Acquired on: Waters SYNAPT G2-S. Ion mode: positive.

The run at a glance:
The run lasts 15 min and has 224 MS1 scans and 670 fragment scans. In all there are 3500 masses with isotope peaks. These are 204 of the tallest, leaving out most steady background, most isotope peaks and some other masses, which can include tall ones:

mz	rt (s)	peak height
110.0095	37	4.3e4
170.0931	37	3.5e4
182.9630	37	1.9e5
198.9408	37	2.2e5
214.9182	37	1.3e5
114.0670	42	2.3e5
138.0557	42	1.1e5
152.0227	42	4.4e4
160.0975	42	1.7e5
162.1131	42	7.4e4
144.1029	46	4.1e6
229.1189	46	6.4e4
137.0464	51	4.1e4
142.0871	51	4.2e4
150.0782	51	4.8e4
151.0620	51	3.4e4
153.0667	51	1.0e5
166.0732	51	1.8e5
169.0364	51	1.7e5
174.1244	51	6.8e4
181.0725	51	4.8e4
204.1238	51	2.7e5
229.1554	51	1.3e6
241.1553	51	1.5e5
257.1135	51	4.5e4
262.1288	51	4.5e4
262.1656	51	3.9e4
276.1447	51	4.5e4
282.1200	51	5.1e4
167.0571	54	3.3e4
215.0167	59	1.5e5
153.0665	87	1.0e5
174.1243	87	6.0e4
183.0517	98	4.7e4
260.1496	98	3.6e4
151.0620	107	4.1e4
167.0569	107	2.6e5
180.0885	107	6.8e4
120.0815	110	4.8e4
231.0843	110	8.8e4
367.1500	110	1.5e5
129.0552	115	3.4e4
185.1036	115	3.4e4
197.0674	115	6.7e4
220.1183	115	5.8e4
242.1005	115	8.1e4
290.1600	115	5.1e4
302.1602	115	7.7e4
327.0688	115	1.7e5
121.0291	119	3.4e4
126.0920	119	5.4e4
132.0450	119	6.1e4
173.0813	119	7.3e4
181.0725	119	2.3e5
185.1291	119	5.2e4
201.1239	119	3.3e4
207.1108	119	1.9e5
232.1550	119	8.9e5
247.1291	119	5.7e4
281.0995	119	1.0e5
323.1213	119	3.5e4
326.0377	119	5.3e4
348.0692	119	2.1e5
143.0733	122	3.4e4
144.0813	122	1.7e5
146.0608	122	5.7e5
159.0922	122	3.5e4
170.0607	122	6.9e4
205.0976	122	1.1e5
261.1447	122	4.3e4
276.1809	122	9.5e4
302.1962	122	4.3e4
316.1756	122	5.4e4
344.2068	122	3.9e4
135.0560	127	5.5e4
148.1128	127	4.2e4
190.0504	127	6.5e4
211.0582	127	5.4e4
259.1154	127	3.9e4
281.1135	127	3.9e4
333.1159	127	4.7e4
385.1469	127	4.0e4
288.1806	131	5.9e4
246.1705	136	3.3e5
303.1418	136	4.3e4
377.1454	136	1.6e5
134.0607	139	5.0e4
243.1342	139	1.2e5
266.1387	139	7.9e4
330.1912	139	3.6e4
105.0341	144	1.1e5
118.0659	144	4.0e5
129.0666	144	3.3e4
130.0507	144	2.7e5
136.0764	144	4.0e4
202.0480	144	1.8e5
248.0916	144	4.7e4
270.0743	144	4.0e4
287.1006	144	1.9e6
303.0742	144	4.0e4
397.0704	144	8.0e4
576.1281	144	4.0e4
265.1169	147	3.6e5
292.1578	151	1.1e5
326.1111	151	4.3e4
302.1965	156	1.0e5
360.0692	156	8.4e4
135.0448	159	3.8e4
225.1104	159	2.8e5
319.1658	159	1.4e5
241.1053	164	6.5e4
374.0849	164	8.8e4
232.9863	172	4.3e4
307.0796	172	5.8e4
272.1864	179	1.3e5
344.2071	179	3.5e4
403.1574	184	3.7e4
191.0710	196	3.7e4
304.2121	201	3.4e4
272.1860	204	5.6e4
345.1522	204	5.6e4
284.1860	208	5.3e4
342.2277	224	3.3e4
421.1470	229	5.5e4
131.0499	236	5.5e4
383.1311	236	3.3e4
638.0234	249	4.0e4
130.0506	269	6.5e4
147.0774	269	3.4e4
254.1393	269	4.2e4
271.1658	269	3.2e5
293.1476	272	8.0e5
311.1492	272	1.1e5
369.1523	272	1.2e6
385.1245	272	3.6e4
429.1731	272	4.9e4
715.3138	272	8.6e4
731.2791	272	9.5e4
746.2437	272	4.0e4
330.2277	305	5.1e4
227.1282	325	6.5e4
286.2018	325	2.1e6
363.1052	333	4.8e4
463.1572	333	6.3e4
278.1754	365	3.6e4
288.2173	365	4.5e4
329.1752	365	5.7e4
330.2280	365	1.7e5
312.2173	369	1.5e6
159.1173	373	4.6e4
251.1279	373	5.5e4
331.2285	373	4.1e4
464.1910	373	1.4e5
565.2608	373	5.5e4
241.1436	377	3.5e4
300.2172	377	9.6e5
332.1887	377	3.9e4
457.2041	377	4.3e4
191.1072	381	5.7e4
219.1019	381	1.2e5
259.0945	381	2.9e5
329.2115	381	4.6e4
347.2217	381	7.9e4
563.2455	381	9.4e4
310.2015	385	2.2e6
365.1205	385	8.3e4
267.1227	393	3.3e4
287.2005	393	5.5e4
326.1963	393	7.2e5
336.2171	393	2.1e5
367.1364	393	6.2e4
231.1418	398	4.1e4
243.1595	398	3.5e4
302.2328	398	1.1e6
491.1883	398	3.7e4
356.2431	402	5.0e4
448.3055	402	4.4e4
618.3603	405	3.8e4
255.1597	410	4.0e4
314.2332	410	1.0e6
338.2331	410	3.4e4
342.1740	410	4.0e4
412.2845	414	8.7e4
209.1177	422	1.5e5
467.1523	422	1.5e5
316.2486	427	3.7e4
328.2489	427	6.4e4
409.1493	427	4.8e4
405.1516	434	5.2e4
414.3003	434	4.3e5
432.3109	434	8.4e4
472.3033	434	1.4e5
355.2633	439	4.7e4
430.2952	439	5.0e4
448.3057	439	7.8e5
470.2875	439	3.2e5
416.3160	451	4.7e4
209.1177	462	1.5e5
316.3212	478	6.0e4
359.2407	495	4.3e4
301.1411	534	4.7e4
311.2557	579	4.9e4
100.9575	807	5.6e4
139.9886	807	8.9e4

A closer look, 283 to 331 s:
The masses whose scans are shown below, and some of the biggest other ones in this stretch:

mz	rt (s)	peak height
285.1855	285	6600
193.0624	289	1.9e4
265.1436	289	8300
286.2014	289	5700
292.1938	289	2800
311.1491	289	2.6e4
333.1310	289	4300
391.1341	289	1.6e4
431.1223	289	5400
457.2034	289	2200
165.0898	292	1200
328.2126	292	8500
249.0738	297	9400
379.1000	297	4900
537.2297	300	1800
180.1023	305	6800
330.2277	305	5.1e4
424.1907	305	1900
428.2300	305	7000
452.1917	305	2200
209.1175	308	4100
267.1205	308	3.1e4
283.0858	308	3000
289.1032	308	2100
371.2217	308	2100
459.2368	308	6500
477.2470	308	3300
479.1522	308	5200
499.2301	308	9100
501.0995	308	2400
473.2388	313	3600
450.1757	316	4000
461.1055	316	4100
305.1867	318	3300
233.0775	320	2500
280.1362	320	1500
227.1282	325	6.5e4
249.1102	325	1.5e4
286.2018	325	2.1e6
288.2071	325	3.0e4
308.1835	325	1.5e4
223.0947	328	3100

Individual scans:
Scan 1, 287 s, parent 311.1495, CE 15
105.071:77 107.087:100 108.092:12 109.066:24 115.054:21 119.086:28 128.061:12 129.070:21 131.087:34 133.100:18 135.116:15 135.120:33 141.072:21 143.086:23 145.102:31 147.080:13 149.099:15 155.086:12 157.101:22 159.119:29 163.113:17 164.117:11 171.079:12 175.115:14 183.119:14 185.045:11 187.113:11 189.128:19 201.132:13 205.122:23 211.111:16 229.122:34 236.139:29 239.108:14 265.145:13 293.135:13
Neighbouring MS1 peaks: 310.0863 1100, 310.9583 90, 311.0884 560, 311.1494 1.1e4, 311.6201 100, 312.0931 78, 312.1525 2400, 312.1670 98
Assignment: Ion C16H23O6+, likely [M+H]+ of C16H22O6; structure open.
Peak formulas, by exact mass:
  265.145 C15H21O4+ (loss of CH2O2)
  239.108 C16H15O2+
  229.122 C15H17O2+
  211.111 C15H15O+
  205.122 C13H17O2+
  189.128 C13H17O+
  187.113 C13H15O+
  185.045 C8H9O5+
  171.079 C12H11O+
  157.101 C12H13+
  155.086 C12H11+
  147.080 C10H11O+
  145.102 C11H13+
  143.086 C11H11+
  135.116 C10H15+
  133.100 C10H13+
  131.087 C10H11+
  129.070 C10H9+
  119.086 C9H11+
  115.054 C9H7+
  109.066 C7H9O+
  107.087 C8H11+
  105.071 C8H9+

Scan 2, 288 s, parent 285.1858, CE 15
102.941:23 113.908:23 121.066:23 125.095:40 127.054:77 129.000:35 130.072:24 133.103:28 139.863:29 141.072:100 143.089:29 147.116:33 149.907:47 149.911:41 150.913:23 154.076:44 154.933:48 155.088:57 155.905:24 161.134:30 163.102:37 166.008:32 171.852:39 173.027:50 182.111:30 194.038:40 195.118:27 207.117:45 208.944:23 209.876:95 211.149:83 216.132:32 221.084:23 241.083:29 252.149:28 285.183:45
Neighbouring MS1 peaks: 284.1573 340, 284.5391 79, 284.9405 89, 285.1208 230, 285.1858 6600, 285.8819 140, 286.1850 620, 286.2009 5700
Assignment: The ion is C19H25O2+. This scan alone may not settle the call. Some main peaks are unassigned, so the spectrum may be mixed.

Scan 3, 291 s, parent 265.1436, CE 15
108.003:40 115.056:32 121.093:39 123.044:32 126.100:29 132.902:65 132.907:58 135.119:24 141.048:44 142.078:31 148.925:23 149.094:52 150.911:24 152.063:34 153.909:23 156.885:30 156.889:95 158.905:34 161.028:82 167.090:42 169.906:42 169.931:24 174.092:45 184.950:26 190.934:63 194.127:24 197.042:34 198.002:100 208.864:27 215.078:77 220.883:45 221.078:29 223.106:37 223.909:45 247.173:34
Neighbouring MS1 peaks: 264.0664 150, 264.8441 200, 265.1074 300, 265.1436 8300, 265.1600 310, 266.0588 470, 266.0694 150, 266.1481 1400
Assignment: Elutes with scan 1, which has this ion among its fragments, so it may be a piece broken off in the ion source. Without that clue: Ion formula probably C15H21O4+. This scan alone may not settle the call. Some main peaks are unassigned, so the spectrum may be mixed.

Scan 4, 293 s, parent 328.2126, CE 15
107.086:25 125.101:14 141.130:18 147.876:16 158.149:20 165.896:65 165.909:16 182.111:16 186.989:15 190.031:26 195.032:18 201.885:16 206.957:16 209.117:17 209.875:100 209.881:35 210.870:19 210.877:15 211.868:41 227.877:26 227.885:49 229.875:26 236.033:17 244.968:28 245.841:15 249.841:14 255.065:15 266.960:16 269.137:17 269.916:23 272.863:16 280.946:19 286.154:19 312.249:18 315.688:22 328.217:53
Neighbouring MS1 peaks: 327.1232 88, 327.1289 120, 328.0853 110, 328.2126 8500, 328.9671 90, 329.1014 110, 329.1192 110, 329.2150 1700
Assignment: Ion formula probably C17H30NO5+. The call may need more than this one scan. Some main peaks are unassigned, so the spectrum may be mixed.

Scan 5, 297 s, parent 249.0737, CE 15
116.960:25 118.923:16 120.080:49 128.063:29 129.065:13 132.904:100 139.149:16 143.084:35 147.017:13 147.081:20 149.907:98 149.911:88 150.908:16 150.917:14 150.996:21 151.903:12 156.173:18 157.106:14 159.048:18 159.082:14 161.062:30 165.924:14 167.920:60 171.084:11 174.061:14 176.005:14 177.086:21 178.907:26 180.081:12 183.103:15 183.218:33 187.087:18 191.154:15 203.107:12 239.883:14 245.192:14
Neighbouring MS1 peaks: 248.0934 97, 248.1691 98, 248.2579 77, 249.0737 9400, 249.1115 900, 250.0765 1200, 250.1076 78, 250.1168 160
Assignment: Unassigned.

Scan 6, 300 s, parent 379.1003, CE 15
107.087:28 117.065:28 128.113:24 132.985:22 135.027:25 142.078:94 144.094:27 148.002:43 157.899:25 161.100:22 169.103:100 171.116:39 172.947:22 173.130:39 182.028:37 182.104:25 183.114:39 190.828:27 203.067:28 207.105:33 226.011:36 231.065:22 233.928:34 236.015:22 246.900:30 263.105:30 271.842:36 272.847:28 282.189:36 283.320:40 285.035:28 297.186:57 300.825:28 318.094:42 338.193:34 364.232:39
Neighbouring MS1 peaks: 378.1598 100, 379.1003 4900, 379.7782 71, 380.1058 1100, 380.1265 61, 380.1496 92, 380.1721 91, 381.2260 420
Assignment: Mass differences fit C6H8O6 to 203.067. Small ions: 117.065 C4H9N2O2+.

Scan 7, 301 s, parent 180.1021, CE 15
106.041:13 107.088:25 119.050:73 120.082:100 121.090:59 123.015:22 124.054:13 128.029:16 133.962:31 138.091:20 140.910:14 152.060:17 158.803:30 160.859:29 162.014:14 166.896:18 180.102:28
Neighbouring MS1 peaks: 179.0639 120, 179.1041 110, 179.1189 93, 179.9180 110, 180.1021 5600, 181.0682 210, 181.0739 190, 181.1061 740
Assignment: The ion is C10H14NO2+. Some main peaks are unassigned, so the spectrum may be mixed.

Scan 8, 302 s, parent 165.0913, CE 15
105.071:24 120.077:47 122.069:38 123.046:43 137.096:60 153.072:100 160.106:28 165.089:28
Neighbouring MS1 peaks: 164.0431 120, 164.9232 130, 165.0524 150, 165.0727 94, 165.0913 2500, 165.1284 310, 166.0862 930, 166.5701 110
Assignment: The ion is C10H13O2+. This scan alone may not settle the call. Some main peaks are unassigned, so the spectrum may be mixed.

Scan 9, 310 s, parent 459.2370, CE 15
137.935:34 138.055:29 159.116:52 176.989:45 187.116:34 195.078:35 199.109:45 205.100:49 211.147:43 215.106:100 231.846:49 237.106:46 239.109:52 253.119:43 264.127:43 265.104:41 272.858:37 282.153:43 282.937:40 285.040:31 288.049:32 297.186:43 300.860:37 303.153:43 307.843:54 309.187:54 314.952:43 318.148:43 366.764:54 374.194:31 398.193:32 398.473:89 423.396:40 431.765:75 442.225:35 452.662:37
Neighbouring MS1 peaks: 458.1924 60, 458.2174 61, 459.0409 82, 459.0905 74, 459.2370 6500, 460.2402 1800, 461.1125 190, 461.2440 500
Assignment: Ion formula probably C26H35O7+. Some main peaks are unassigned, so the spectrum may be mixed.

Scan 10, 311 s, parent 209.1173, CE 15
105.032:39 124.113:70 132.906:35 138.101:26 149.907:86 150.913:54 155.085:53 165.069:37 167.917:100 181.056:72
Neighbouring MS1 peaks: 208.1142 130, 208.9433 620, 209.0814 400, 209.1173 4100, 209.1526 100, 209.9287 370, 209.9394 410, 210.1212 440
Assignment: Ion formula probably C12H17O3+. This scan alone may not settle the call. Some main peaks are unassigned, so the spectrum may be mixed.

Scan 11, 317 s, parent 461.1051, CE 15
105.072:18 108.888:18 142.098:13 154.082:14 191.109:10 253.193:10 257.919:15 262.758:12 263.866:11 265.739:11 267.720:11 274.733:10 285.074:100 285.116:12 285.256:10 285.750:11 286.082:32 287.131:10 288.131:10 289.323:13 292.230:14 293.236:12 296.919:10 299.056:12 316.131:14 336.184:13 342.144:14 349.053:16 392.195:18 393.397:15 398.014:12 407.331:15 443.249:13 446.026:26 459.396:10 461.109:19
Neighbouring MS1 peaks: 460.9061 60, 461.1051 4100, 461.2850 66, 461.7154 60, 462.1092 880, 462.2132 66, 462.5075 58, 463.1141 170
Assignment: Ion formula probably C22H21O11+. This scan alone may not settle the call. Some main peaks are unassigned, so the spectrum may be mixed.

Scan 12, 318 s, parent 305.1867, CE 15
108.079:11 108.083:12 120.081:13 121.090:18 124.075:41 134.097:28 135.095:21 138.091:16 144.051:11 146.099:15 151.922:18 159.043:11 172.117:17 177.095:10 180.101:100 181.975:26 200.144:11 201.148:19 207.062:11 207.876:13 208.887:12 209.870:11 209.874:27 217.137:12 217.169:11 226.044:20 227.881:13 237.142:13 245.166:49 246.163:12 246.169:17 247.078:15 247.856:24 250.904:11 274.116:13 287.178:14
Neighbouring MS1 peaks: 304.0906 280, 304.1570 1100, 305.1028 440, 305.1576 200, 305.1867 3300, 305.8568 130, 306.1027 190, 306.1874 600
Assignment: Mass differences fit H2O to 287.178, C2H4O2 to 245.166. Formula candidates: C17H25N2O3+ 0.58. If right, neutral C17H24N2O3, [M+H]+. Under C17H25N2O3+: assigned ions: 245.166 C15H21N2O+, 217.169 C14H21N2+, 201.148 C11H21O3+, 200.144 C14H18N+, 180.101 C10H14NO2+, 159.043 C10H7O2+, 138.091 C8H12NO+, 134.097 C9H12N+, 124.075 C7H10NO+, 120.081 C8H10N+.

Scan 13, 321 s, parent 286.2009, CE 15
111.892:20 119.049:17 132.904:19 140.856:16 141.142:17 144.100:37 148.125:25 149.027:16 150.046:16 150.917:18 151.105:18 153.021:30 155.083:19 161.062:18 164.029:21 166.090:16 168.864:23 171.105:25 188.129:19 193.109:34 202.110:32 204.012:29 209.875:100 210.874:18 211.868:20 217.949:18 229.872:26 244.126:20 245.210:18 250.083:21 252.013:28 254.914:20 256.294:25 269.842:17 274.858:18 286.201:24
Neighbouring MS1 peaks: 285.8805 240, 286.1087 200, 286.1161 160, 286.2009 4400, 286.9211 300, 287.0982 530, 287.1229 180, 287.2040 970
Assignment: Ion formula probably C15H28NO4+. This scan alone may not settle the call. Some main peaks are unassigned, so the spectrum may be mixed.

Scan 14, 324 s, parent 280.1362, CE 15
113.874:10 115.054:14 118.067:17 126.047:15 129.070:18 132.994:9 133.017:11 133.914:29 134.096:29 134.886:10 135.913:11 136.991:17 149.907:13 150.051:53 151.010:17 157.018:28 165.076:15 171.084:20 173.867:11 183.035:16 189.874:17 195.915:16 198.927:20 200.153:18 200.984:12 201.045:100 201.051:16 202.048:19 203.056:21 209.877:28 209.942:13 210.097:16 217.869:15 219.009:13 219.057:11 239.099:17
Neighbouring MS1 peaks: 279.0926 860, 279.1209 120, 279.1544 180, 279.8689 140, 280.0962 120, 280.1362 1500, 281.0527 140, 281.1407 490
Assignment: The ion is C15H22NO2S+. This scan alone may not settle the call. Some main peaks are unassigned, so the spectrum may be mixed.

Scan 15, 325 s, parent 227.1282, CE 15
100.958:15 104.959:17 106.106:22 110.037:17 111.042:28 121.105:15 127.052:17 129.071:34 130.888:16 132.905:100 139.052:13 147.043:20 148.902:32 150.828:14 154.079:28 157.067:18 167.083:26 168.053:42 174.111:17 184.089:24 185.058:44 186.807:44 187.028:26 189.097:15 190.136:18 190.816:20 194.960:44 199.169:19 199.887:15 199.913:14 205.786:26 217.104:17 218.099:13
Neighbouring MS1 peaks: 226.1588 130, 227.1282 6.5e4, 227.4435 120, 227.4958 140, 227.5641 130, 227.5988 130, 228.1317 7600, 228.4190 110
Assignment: Ion formula probably C12H19O4+. May be an in-source fragment. Some main peaks are unassigned, so the spectrum may be mixed.

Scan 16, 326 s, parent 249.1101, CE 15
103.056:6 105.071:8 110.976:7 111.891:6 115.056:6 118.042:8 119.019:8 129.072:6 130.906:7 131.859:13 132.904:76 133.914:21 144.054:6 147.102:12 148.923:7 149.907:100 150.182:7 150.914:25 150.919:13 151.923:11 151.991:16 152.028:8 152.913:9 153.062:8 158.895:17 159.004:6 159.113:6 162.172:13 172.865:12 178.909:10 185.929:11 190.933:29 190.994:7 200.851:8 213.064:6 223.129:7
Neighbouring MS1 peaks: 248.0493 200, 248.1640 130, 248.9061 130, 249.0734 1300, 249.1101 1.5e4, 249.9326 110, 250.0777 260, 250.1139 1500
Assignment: Ion formula probably C14H17O4+. The call may need more than this one scan. Some main peaks are unassigned, so the spectrum may be mixed.

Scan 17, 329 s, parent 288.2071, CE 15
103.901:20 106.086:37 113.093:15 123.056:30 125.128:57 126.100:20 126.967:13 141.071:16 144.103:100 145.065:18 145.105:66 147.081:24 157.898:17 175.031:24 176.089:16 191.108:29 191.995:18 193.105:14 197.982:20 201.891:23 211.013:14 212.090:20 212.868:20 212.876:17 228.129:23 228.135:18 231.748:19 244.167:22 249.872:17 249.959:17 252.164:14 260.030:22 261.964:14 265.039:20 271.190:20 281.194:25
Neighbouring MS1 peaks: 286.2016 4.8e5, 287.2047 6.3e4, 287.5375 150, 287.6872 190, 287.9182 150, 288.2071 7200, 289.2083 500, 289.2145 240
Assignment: Small ions: 141.071 C11H9+.

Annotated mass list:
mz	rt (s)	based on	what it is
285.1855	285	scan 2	probably C19H25O2+ (the spectrum may be mixed)
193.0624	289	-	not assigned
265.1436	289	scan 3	tentatively C15H21O4+ (the spectrum may be mixed)
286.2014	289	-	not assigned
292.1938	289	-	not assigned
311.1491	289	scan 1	probably C16H22O6 [M+H]+
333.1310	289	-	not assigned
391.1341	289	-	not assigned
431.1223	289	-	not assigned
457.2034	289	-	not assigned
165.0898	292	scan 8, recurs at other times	probably C10H13O2+ (the spectrum may be mixed) (perhaps background, or a peak's tail)
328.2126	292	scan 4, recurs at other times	tentatively C17H30NO5+ (the spectrum may be mixed) (perhaps background, or a peak's tail)
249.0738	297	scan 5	not assigned
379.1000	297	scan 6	not assigned
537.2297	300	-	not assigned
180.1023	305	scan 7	probably C10H14NO2+ (the spectrum may be mixed)
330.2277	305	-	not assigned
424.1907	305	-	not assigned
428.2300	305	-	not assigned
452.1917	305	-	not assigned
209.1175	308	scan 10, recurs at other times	tentatively C12H17O3+ (the spectrum may be mixed) (perhaps background, or a peak's tail)
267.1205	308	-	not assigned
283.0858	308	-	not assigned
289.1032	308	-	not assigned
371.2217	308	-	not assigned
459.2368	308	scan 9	tentatively C26H35O7+ (the spectrum may be mixed)
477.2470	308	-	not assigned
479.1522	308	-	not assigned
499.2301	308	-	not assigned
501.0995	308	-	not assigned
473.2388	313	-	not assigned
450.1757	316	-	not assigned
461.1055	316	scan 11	tentatively C22H21O11+ (the spectrum may be mixed)
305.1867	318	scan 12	not assigned
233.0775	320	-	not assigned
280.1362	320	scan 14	probably C15H22NO2S+ (the spectrum may be mixed)
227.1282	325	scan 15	tentatively C12H19O4+ (the spectrum may be mixed)
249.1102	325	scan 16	tentatively C14H17O4+ (the spectrum may be mixed)
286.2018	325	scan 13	tentatively C15H28NO4+ (the spectrum may be mixed)
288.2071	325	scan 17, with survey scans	probably an isotope peak of 286.2018
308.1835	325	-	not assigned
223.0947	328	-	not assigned